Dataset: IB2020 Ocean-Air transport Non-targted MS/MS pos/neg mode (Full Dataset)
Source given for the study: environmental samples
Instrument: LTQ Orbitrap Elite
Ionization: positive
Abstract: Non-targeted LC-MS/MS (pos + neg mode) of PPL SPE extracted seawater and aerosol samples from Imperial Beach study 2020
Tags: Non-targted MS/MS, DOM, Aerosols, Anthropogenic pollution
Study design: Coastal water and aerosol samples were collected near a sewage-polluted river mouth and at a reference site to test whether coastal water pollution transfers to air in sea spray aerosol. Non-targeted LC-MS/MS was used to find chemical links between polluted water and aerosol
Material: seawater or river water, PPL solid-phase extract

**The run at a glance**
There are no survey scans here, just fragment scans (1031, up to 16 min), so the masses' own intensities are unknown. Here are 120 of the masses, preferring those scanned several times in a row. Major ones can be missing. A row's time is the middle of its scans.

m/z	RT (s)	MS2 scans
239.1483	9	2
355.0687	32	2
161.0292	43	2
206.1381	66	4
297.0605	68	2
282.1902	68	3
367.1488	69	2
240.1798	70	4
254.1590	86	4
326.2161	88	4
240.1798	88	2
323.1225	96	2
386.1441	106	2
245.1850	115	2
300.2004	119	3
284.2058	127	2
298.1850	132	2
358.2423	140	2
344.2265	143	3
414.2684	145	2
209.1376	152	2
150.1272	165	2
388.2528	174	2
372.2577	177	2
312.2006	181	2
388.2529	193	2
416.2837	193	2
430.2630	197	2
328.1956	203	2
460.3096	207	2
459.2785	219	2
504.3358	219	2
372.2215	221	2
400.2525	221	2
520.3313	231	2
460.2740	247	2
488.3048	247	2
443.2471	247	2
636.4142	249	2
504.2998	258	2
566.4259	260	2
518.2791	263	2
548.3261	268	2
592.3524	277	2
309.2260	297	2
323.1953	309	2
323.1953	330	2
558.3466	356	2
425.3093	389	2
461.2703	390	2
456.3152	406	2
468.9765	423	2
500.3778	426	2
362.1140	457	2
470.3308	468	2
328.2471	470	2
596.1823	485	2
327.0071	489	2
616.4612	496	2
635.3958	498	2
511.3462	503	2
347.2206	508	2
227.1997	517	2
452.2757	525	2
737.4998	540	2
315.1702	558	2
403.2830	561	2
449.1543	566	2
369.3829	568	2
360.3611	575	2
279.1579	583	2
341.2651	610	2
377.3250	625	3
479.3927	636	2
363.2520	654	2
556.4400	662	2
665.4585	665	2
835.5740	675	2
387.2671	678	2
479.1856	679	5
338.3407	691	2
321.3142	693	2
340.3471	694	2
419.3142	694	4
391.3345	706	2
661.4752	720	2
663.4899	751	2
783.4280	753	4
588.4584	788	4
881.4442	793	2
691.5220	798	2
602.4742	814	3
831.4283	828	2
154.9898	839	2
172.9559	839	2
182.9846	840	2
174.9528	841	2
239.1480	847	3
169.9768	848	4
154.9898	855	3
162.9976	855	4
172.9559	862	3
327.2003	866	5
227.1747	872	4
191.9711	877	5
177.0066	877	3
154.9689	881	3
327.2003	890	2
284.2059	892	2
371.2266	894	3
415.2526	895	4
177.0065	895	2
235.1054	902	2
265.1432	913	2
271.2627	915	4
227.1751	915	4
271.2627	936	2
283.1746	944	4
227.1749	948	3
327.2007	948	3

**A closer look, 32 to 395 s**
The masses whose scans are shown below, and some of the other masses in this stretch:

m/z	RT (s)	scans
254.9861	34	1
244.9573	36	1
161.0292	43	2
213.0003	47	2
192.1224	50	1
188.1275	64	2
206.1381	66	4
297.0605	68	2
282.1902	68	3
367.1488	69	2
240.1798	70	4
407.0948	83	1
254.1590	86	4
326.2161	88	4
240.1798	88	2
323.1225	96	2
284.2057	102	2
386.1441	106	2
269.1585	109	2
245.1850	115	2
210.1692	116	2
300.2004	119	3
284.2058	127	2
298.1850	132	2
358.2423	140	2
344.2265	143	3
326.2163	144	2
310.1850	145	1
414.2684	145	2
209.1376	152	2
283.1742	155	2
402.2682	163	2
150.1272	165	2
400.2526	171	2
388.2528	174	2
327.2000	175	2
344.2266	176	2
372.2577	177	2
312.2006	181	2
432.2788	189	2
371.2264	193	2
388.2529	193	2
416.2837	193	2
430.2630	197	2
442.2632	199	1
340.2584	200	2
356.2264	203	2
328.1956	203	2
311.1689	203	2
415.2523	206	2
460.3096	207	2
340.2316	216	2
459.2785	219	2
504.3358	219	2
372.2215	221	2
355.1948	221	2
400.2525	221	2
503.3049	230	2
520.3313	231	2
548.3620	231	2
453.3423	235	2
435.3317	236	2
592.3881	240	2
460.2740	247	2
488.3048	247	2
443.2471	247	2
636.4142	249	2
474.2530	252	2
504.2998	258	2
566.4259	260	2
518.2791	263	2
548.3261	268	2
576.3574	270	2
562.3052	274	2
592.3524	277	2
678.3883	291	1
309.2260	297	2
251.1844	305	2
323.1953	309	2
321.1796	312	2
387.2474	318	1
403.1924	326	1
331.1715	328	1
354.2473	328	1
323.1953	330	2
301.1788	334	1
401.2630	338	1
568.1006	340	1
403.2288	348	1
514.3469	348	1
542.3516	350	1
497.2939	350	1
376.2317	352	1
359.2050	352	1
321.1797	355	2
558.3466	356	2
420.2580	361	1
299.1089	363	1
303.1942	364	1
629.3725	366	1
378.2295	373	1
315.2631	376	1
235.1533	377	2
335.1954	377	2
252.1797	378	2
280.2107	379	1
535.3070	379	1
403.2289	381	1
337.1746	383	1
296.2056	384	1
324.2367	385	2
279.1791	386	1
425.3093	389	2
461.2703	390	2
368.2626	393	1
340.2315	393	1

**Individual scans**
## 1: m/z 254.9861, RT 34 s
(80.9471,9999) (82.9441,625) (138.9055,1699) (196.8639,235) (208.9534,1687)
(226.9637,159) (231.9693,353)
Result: Likely inorganic or metal-containing ion.

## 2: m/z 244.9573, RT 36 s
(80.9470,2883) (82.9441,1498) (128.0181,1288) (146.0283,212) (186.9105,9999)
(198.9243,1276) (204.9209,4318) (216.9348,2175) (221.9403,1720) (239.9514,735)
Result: Likely inorganic or metal-containing ion.

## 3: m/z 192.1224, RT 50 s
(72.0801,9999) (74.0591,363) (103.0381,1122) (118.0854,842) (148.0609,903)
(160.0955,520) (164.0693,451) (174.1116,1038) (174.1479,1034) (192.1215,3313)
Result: Likely formula C8H17NO4 ([M+H]+, ion C8H18NO4+).
Possible structures for C8H17NO4 [M+H]+ (probability): 2,3-dihydroxypropyl (2S)-2-amino-3-methylbutanoate, CC(C)C(N)C(=O)OCC(O)CO, p=25%; CC(C)C(NC(C)C(O)O)C(=O)O, p=9%; CC(C)C(N)C(=O)OC(CO)CO (in silico), p=3%; other, p=63%
Peaks: m/z 72.0801 C4H10N+; m/z 103.0381 C4H7O3+ (loss of C4H11NO); m/z 118.0854 C5H12NO2+ (loss of C3H6O2); m/z 160.0955 C7H14NO3+ (loss of CH4O); m/z 174.1116 C8H16NO3+ (loss of H2O); m/z 192.1215 C8H18NO4+ (precursor)

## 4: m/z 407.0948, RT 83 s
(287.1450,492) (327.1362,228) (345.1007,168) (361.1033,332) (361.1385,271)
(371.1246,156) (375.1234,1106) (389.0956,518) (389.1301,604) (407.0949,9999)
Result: Mass differences fit SO3 to 327.1362. No confident formula. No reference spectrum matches.

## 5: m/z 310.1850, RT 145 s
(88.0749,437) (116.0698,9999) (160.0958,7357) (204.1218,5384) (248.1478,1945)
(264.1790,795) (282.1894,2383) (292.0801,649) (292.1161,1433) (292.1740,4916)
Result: Likely formula C13H27NO7 ([M+H]+, ion C13H28NO7+).
Peaks: m/z 88.0749 C4H10NO+; m/z 116.0698 C5H10NO2+; m/z 160.0958 C7H14NO3+; m/z 204.1218 C9H18NO4+; m/z 248.1478 C11H22NO5+ (loss of C2H6O2); m/z 264.1790 C12H26NO5+ (loss of CH2O2); m/z 282.1894 C12H28NO6+ (loss of CO); m/z 292.1740 C13H26NO6+ (loss of H2O)

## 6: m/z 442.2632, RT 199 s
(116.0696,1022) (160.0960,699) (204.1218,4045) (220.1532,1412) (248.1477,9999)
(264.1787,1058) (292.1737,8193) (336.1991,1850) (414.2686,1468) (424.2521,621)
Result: Best ion formula, uncertain: C19H40NO10+.
Peaks: m/z 116.0696 C5H10NO2+; m/z 160.0960 C7H14NO3+; m/z 204.1218 C9H18NO4+; m/z 220.1532 C10H22NO4+; m/z 248.1477 C11H22NO5+; m/z 264.1787 C12H26NO5+; m/z 292.1737 C13H26NO6+; m/z 336.1991 C15H30NO7+; m/z 424.2521 C19H38NO9+ (loss of H2O)

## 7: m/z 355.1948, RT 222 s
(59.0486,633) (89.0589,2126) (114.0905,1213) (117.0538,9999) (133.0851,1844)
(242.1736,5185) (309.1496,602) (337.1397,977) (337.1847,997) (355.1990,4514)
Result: Likely formula C15H30O9 ([M+H]+, ion C15H31O9+).
Possible structures for C15H30O9 [M+H]+ (probability): COC(=O)COCCOCCOCCOCCOCCOCCO, p=38%; O=C(O)CCOCCOCCOCCOCCOCCOCCO, p=13%; other, p=49%
Peaks: m/z 59.0486 C3H7O+; m/z 89.0589 C4H9O2+; m/z 117.0538 C5H9O3+; m/z 133.0851 C6H13O3+

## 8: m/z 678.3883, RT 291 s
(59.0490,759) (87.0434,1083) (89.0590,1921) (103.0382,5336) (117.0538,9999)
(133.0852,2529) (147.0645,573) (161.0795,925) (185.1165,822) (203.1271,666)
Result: Likely formula C29H56O16 ([M+NH4]+, ion C29H60NO16+).
Possible structures for C29H56O16 [M+NH4]+ (probability): COC(=O)CCOCCOCCOCCOCCOCCOCCOCCOCCOCCOCCOCCOCC(=O)OC, p=20%; COC(=O)COCCOCCOCCOCCOCCOCCOCCOCCOCCOCCOCCOCCOC(C)=O, p=14%; CCOC(=O)COCCOCCOCCOCCOCCOCCOCCOCCOCCOCCOCCOCC(=O)OC (in silico), p=7%; COC(=O)CCOCCOCCOCCOCCOCCOCCOCCOCCOCCOCCOCCOCCC(=O)O, p=4%; other, p=55%
Peaks: m/z 59.0490 C3H7O+; m/z 87.0434 C4H7O2+; m/z 89.0590 C4H9O2+; m/z 103.0382 C4H7O3+; m/z 117.0538 C5H9O3+; m/z 133.0852 C6H13O3+; m/z 147.0645 C6H11O4+; m/z 161.0795 C7H13O4+; m/z 185.1165 C10H17O3+; m/z 203.1271 C10H19O4+

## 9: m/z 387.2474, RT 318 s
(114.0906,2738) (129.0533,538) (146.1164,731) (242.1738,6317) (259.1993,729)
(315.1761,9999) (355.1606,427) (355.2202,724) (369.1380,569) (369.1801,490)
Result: The ion is C19H35N2O6+. A better scan would help confirm this.

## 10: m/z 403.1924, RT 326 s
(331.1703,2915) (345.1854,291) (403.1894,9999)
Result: Likely formula C17H32O9 ([M+Na]+, ion C17H32NaO9+).
Possible structures for C17H32O9 [M+Na]+ (probability): C=CCOCCOCCOCCOCCOCCOCCOCC(=O)O, p=21%; C=COCCOCCOCCOCCOCCOCCOCCC(=O)O, p=13%; C=CC(=O)OCCOCCOCCOCCOCCOCCOCCO, p=4%; other, p=62%
Peaks: m/z 331.1703 C14H28NaO7+ (loss of C3H4O2); m/z 345.1854 C15H30NaO7+ (loss of C2H2O2); m/z 403.1894 C17H32NaO9+ (precursor)

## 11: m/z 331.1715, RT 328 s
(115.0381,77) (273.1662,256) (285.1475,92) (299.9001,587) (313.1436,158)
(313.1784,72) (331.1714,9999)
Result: The ion is C14H28NaO7+. Another ion of the same compound would help confirm this.

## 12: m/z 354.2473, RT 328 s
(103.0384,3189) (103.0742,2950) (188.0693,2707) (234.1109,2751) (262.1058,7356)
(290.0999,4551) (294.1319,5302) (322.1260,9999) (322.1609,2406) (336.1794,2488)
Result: By mass alone: 103.0742 C5H11O2+, 103.0384 C4H7O3+. No confident formula. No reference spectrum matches.

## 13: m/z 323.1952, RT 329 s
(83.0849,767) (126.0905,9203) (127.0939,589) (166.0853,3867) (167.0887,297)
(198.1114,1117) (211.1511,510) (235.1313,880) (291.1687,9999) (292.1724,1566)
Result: Likely formula C17H26N2O4 ([M+H]+, ion C17H27N2O4+).
Peaks: m/z 83.0849 C6H11+; m/z 126.0905 C7H12NO+; m/z 166.0853 C9H12NO2+; m/z 198.1114 C10H16NO3+; m/z 235.1313 C14H19O3+ (loss of C3H8N2O); m/z 291.1687 C16H23N2O3+ (loss of CH4O)

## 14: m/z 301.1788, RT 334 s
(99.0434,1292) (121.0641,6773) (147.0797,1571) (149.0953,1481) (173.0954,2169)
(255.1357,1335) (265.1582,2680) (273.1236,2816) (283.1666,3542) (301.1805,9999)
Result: Mass differences fit H2O to 283.1666, C2H6O to 255.1357. By mass alone: 149.0953 C10H13O+, 121.0641 C8H9O+, 99.0434 C5H7O2+. No confident formula. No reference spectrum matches.

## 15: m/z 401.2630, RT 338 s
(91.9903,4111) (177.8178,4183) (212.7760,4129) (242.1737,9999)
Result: The ion is C20H37N2O6+. A better scan would help confirm this.

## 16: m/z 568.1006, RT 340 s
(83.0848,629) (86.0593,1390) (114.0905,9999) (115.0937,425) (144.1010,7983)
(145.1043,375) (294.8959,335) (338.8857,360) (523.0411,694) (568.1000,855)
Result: By mass alone: 144.1010 C7H14NO2+, 114.0905 C6H12NO+, 86.0593 C4H8NO+, 83.0848 C6H11+. No confident formula. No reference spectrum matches.

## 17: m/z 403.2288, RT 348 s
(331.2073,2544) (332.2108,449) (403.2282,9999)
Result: Likely formula C18H36O8 ([M+Na]+, ion C18H36NaO8+).
Peaks: m/z 331.2073 C15H32NaO6+ (loss of C3H4O2); m/z 403.2282 C18H36NaO8+ (precursor)

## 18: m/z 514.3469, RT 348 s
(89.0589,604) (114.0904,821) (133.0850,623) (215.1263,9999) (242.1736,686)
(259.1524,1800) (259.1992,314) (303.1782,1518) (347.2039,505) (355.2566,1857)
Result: Tentatively COC(=O)CCCCCNC(=O)CCCCCNC(=O)CCCCCNC(=O)CCCCC(=O)OC (C26H47N3O7, [M+H]+). Likely class: Fatty Acyls.
Possible structures for C26H47N3O7 [M+H]+ (probability): COC(=O)CCCCCNC(=O)CCCCCNC(=O)CCCCCNC(=O)CCCCC(=O)OC, p=53%; other, p=47%
Peaks: m/z 114.0904 C6H12NO+; m/z 215.1263 C11H19O4+; m/z 242.1736 C13H24NO3+; m/z 259.1524 C13H23O5+; m/z 303.1782 C15H27O6+; m/z 347.2039 C17H31O7+; m/z 355.2566 C19H35N2O4+

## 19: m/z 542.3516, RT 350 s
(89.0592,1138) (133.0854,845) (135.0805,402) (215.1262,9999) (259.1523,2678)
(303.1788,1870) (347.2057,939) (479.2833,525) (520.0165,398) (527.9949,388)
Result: By mass alone: 133.0854 C6H13O3+, 89.0592 C4H9O2+. No confident formula. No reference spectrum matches.

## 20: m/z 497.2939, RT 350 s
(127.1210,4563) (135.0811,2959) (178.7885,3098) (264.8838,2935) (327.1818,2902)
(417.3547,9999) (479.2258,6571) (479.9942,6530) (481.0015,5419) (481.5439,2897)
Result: Best ion formula, uncertain: C23H45O11+. A better scan would help confirm this.

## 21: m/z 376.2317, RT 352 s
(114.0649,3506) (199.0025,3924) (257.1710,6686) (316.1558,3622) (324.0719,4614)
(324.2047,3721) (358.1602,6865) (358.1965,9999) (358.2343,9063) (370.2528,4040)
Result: The ion is C18H34NO7+. A better scan would help confirm this.

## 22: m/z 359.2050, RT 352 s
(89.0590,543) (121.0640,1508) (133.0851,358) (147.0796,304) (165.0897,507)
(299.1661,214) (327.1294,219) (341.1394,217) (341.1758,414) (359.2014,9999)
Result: Likely formula C18H30O7 ([M+H]+, ion C18H31O7+). Another ion of the same compound would help confirm this.
Peaks: m/z 89.0590 C4H9O2+; m/z 121.0640 C8H9O+; m/z 133.0851 C6H13O3+; m/z 147.0796 C10H11O+; m/z 165.0897 C10H13O2+; m/z 359.2014 C18H31O7+ (precursor)

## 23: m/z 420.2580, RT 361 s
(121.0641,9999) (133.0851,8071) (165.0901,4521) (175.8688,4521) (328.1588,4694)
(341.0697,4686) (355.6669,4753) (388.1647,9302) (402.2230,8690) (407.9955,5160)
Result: The ion is C20H38NO8+. A better scan would help confirm this.

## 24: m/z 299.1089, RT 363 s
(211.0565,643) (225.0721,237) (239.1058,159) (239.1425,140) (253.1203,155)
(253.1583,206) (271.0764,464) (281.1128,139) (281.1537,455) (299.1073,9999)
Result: Best ion formula, uncertain: C12H20NaO7+. A better scan would help confirm this.

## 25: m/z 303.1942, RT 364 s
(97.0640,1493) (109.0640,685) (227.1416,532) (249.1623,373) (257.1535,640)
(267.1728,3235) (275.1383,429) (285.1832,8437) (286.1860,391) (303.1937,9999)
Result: Likely formula C19H26O3 ([M+H]+, ion C19H27O3+).
Possible structures for C19H26O3 [M+H]+ (probability): 4-Androsten-11beta-ol-3,17-dione, CC12CC(O)C3C(CCC4=CC(=O)CCC43C)C1CCC2=O, p=31%; 9alpha-hydroxy-androst-4-ene-3,17-dione, CC12CCC3(O)C(CCC4=CC(=O)CCC43C)C1CCC2=O, p=15%; 12beta-hydroxyandrost-4-ene-3,17-dione, CC12CCC(=O)C=C1CCC1C2CC(O)C2(C)C(=O)CCC12, p=13%; CC12CCC3C4(C)CCC(=O)C=C4CCC3(O)C1CCC2=O, p=10%; other, p=31%
Peaks: m/z 97.0640 C6H9O+; m/z 109.0640 C7H9O+; m/z 227.1416 C16H19O+ (loss of C3H8O2); m/z 249.1623 C19H21+ (loss of 3 H2O); m/z 267.1728 C19H23O+ (loss of 2 H2O); m/z 285.1832 C19H25O2+ (loss of H2O); m/z 303.1937 C19H27O3+ (precursor)

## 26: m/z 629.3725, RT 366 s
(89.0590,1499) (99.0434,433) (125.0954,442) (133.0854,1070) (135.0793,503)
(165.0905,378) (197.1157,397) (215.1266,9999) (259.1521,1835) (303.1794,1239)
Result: The ion is C29H57O14+.
Peaks: m/z 89.0590 C4H9O2+; m/z 99.0434 C5H7O2+; m/z 125.0954 C8H13O+; m/z 133.0854 C6H13O3+; m/z 135.0793 C9H11O+; m/z 215.1266 C11H19O4+; m/z 259.1521 C13H23O5+

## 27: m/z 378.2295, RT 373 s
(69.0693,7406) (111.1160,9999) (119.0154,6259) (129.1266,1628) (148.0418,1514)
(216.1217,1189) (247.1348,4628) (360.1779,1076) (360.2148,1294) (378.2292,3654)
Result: Best ion formula, uncertain: C18H36NO5S+.
Peaks: m/z 69.0693 C5H9+; m/z 111.1160 C8H15+; m/z 119.0154 C4H7O2S+; m/z 129.1266 C8H17O+; m/z 148.0418 C5H10NO2S+; m/z 216.1217 C10H18NO4+; m/z 247.1348 C12H23O3S+; m/z 378.2292 C18H36NO5S+ (precursor)

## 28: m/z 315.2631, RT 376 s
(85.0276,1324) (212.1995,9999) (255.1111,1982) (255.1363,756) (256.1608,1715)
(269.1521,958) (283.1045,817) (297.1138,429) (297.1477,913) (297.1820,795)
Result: Best ion formula, uncertain: C17H35N2O3+.
Peaks: m/z 85.0276 C4H5O2+; m/z 212.1995 C13H26NO+

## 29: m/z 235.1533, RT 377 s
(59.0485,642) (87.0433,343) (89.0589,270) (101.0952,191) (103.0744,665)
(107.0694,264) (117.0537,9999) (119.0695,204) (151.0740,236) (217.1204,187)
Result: Tentatively methyl 2-[2-(2-butoxyethoxy)ethoxy]acetate, CCCCOCCOCCOCC(=O)OC or a related isomer (C11H22O5, [M+H]+).
Possible structures for C11H22O5 [M+H]+ (probability): methyl 2-[2-(2-butoxyethoxy)ethoxy]acetate, CCCCOCCOCCOCC(=O)OC, p=38%; other, p=62%
Peaks: m/z 59.0485 C3H7O+; m/z 103.0744 C5H11O2+; m/z 117.0537 C5H9O3+

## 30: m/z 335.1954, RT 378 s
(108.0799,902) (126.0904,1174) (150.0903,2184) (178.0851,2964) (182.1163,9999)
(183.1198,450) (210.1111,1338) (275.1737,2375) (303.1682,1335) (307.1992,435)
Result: Likely formula C18H26N2O4 ([M+H]+, ion C18H27N2O4+).
Peaks: m/z 108.0799 C7H10N+; m/z 126.0904 C7H12NO+; m/z 150.0903 C9H12NO+; m/z 178.0851 C10H12NO2+; m/z 182.1163 C10H16NO2+; m/z 210.1111 C11H16NO3+; m/z 275.1737 C16H23N2O2+ (loss of C2H4O2); m/z 303.1682 C17H23N2O3+ (loss of CH4O); m/z 307.1992 C17H27N2O3+ (loss of CO)

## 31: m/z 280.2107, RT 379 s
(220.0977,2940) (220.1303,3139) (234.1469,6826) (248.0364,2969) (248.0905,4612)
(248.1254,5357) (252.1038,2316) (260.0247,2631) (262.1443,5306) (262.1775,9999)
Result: No confident formula. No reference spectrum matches.

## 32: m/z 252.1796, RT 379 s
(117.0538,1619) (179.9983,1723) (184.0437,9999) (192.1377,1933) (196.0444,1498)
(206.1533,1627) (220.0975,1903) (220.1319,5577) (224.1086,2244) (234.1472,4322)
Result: The ion is C11H26NO5+. Another ion of the same compound would help confirm this.

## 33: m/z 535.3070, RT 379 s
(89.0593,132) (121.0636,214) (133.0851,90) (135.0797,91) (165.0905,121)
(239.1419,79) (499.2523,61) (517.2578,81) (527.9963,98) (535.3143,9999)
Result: By mass alone: 135.0797 C9H11O+, 133.0851 C6H13O3+, 121.0636 C8H9O+, 89.0593 C4H9O2+. Commonly read as 133.0851 (polyethylene glycol unit), 89.0593 (polyethylene glycol unit), though other structures fit. No confident formula. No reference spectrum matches.

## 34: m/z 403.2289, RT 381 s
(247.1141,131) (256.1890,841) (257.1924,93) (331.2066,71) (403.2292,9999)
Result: Best ion formula, uncertain: C18H36NaO8+. A better scan would help confirm this.

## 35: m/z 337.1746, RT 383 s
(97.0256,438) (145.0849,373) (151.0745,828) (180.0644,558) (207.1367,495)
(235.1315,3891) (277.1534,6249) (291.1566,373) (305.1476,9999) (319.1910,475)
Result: Best ion formula, uncertain: C17H25N2O5+. A better scan would help confirm this.
Peaks: m/z 151.0745 C9H11O2+; m/z 180.0644 C9H10NO3+; m/z 207.1367 C13H19O2+; m/z 235.1315 C14H19O3+; m/z 277.1534 C15H21N2O3+ (loss of C2H4O2); m/z 305.1476 C16H21N2O4+ (loss of CH4O)

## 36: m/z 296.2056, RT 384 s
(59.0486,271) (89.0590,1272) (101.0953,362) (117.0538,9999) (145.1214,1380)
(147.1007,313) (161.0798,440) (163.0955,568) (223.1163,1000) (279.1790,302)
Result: Tentatively methyl 2-[2-[2-(2-butoxyethoxy)ethoxy]ethoxy]acetate, CCCCOCCOCCOCCOCC(=O)OC (C13H26O6, [M+NH4]+).
Possible structures for C13H26O6 [M+NH4]+ (probability): methyl 2-[2-[2-(2-butoxyethoxy)ethoxy]ethoxy]acetate, CCCCOCCOCCOCCOCC(=O)OC, p=66%; other, p=34%
Peaks: m/z 89.0590 C4H9O2+; m/z 117.0538 C5H9O3+; m/z 145.1214 C8H17O2+; m/z 161.0798 C7H13O4+; m/z 163.0955 C7H15O4+; m/z 223.1163 C9H19O6+ (loss of C4H11N)

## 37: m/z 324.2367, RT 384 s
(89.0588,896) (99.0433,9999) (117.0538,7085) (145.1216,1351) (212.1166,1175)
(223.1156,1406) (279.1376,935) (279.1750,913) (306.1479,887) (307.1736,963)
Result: Best ion formula, uncertain: C15H34NO6+.
Peaks: m/z 89.0588 C4H9O2+; m/z 99.0433 C5H7O2+; m/z 117.0538 C5H9O3+; m/z 145.1216 C8H17O2+; m/z 223.1156 C9H19O6+

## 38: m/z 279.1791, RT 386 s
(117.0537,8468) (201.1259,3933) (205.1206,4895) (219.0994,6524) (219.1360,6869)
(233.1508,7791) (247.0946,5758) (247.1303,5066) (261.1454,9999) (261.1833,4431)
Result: Appears at about the same time as scan 36, and together they fit one molecule, C13H26O6, as [M+NH4]+ there and [M+H]+ here. The ion is then C13H27O6+.

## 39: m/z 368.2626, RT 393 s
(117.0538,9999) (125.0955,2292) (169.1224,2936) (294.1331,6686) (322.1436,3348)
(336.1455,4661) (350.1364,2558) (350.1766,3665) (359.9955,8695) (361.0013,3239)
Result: The ion is C17H38NO7+. A better scan would help confirm this.

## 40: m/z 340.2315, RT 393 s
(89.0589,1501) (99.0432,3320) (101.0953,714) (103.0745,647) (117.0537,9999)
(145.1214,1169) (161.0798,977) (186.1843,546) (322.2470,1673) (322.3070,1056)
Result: Likely CCCCOCCOCCOCCOCCOCC(=O)OC (C15H30O7, [M+NH4]+).
Possible structures for C15H30O7 [M+NH4]+ (probability): CCCCOCCOCCOCCOCCOCC(=O)OC, p=70%; other, p=30%
Peaks: m/z 89.0589 C4H9O2+; m/z 99.0432 C5H7O2+; m/z 101.0953 C6H13O+; m/z 103.0745 C5H11O2+; m/z 117.0537 C5H9O3+; m/z 145.1214 C8H17O2+; m/z 161.0798 C7H13O4+; m/z 186.1843 C11H24NO+

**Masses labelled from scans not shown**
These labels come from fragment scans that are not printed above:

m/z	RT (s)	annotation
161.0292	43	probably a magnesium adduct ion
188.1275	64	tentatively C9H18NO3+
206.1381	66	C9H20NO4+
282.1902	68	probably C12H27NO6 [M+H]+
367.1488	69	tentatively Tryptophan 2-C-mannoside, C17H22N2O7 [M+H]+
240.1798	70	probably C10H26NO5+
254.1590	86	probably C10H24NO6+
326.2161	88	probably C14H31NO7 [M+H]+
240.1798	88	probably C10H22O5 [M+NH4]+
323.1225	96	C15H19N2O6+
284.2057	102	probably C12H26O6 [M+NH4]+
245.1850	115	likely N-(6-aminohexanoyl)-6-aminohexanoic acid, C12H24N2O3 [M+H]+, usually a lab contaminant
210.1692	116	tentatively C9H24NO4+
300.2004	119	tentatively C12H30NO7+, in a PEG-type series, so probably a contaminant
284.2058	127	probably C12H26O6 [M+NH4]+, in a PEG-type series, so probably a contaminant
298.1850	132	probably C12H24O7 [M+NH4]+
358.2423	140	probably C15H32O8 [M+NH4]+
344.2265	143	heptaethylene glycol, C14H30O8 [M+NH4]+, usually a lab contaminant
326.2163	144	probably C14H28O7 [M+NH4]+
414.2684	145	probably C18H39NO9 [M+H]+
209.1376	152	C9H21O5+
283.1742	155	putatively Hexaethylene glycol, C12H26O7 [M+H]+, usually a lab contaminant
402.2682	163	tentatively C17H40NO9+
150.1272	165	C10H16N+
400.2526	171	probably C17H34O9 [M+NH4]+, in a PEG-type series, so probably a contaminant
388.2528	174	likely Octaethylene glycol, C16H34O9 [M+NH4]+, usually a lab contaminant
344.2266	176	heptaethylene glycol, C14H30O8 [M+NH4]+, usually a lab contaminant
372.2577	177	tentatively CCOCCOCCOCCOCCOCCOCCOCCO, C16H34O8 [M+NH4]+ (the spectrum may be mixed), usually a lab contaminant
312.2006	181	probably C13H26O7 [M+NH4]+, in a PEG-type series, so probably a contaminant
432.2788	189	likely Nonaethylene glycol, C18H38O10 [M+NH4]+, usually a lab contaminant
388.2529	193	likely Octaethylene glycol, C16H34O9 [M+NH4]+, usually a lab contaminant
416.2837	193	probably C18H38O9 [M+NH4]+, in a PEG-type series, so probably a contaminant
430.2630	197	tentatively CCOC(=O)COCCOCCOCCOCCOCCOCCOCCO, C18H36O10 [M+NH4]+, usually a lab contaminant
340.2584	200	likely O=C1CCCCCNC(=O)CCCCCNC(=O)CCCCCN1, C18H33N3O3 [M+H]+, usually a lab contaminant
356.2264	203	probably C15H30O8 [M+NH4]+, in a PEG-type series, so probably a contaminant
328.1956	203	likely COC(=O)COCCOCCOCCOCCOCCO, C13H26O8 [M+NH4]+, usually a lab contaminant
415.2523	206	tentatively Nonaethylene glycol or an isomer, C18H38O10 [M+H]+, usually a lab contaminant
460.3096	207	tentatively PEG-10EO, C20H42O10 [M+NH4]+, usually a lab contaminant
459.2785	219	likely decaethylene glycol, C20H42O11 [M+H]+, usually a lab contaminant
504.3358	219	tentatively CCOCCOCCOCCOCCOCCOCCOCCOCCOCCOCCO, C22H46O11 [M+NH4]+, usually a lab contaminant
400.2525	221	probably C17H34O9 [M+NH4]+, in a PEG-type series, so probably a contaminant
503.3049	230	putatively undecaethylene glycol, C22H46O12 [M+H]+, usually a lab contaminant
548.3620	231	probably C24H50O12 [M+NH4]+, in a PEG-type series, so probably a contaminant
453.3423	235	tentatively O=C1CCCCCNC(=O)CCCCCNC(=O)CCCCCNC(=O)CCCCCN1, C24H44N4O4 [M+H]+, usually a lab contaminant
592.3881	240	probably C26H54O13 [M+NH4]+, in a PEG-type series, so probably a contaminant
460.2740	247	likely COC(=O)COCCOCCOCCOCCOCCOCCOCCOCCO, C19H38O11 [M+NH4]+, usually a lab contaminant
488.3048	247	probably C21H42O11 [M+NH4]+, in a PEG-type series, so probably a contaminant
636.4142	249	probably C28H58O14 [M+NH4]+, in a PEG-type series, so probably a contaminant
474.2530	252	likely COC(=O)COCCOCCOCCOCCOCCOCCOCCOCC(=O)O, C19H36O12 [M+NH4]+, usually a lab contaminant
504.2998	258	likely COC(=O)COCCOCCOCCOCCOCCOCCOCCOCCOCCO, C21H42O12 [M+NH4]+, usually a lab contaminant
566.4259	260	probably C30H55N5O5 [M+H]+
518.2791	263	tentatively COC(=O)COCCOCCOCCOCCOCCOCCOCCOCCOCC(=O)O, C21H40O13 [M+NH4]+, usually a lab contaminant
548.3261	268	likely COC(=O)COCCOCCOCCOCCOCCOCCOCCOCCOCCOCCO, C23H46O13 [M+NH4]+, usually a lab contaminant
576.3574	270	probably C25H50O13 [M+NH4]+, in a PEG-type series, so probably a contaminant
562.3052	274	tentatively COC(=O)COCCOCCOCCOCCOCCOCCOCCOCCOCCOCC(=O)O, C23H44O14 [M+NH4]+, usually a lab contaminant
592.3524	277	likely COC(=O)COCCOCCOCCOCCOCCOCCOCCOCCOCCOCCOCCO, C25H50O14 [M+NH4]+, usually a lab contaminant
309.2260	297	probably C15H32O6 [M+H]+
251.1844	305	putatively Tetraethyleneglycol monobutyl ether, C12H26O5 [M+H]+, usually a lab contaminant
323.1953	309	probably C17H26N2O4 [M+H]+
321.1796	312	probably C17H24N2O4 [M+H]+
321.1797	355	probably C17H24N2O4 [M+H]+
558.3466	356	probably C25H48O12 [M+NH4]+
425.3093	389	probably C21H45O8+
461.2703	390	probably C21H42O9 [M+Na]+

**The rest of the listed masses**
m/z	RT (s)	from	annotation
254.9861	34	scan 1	probably an inorganic or metal-containing ion
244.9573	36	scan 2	probably an inorganic or metal-containing ion
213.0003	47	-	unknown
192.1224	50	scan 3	probably C8H17NO4 [M+H]+
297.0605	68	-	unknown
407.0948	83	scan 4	unknown
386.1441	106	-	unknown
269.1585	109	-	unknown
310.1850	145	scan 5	probably C13H27NO7 [M+H]+
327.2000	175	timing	probably [M+H]+ of the molecule that gives 344.2266 (heptaethylene glycol), usually a lab contaminant
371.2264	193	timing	probably [M+H]+ of the molecule that gives 388.2529 (likely Octaethylene glycol), usually a lab contaminant
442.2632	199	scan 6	tentatively C19H40NO10+
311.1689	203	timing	probably [M+H]+ of the molecule that gives 328.1956 (likely COC(=O)COCCOCCOCCOCCOCCO), usually a lab contaminant
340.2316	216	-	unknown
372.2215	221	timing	probably [M+NH4]+ of the molecule that gives 355.1948 (C15H30O9)
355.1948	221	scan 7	probably C15H30O9 [M+H]+
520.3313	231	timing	probably [M+NH4]+ of the molecule that gives 503.3049 (putatively undecaethylene glycol), usually a lab contaminant
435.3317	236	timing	probably [M+H-H2O]+ of the molecule that gives 453.3423 (tentatively O=C1CCCCCNC(=O)CCCCCNC(=O)CCCCCNC(=O)CCCCCN1), usually a lab contaminant
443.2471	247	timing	probably [M+H]+ of the molecule that gives 460.2740 (likely COC(=O)COCCOCCOCCOCCOCCOCCOCCOCCO), usually a lab contaminant
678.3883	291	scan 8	probably C29H56O16 [M+NH4]+
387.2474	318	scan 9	probably C19H35N2O6+
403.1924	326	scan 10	probably C17H32O9 [M+Na]+
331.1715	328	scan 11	probably C14H28NaO7+
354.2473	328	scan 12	unknown
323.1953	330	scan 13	probably C17H26N2O4 [M+H]+
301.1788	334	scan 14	unknown
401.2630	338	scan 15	probably C20H37N2O6+
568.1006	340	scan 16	unknown
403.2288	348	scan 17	probably C18H36O8 [M+Na]+
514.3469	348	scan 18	tentatively COC(=O)CCCCCNC(=O)CCCCCNC(=O)CCCCCNC(=O)CCCCC(=O)OC, C26H47N3O7 [M+H]+, usually a lab contaminant
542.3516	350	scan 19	unknown
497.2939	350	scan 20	tentatively C23H45O11+
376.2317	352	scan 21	probably C18H34NO7+
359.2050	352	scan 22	probably C18H30O7 [M+H]+
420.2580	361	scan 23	probably C20H38NO8+
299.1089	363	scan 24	tentatively C12H20NaO7+
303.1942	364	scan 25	probably C19H26O3 [M+H]+
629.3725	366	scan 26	C29H57O14+
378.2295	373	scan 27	tentatively C18H36NO5S+
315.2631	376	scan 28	tentatively C17H35N2O3+
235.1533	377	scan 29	tentatively methyl 2-[2-(2-butoxyethoxy)ethoxy]acetate or an isomer, C11H22O5 [M+H]+, usually a lab contaminant
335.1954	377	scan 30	probably C18H26N2O4 [M+H]+
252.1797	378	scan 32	probably C11H26NO5+
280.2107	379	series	probably a PEG-type polymer or detergent, in a series 44.026 Da apart in neutral mass
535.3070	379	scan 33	unknown
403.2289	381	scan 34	tentatively C18H36NaO8+
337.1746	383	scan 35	tentatively C17H25N2O5+
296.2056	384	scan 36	tentatively methyl 2-[2-[2-(2-butoxyethoxy)ethoxy]ethoxy]acetate, C13H26O6 [M+NH4]+, usually a lab contaminant
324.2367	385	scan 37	tentatively C15H34NO6+, in a PEG-type series, so probably a contaminant
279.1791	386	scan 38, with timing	probably [M+H]+ of the molecule that gives 296.2056 (C13H26O6), usually a lab contaminant
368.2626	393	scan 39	probably C17H38NO7+, in a PEG-type series, so probably a contaminant
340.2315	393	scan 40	likely CCCCOCCOCCOCCOCCOCC(=O)OC, C15H30O7 [M+NH4]+, usually a lab contaminant

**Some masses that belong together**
- At 176 s, 2 masses probably come from one molecule, heptaethylene glycol (C14H30O8), usually a lab contaminant: 344.2266 [M+NH4]+ and 327.2000 [M+H]+.
- At 193 s, 2 masses probably come from one molecule, likely Octaethylene glycol (C16H34O9), usually a lab contaminant: 388.2529 [M+NH4]+ and 371.2264 [M+H]+.
- At 203 s, 2 masses probably come from one molecule, likely COC(=O)COCCOCCOCCOCCOCCO (C13H26O8), usually a lab contaminant: 328.1956 [M+NH4]+ and 311.1689 [M+H]+.
- At 221 s, 2 masses probably come from one molecule, C15H30O9: 355.1948 [M+H]+ and 372.2215 [M+NH4]+.
- At 230 s, 2 masses probably come from one molecule, putatively undecaethylene glycol (C22H46O12), usually a lab contaminant: 503.3049 [M+H]+ and 520.3313 [M+NH4]+.
- At 235 s, 2 masses probably come from one molecule, tentatively O=C1CCCCCNC(=O)CCCCCNC(=O)CCCCCNC(=O)CCCCCN1 (C24H44N4O4), usually a lab contaminant: 453.3423 [M+H]+ and 435.3317 [M+H-H2O]+.
- At 247 s, 2 masses probably come from one molecule, likely COC(=O)COCCOCCOCCOCCOCCOCCOCCOCCO (C19H38O11), usually a lab contaminant: 460.2740 [M+NH4]+ and 443.2471 [M+H]+.
- At 384 s, 2 masses probably come from one molecule, tentatively methyl 2-[2-[2-(2-butoxyethoxy)ethoxy]ethoxy]acetate (C13H26O6), usually a lab contaminant: 296.2056 [M+NH4]+ and 279.1791 [M+H]+.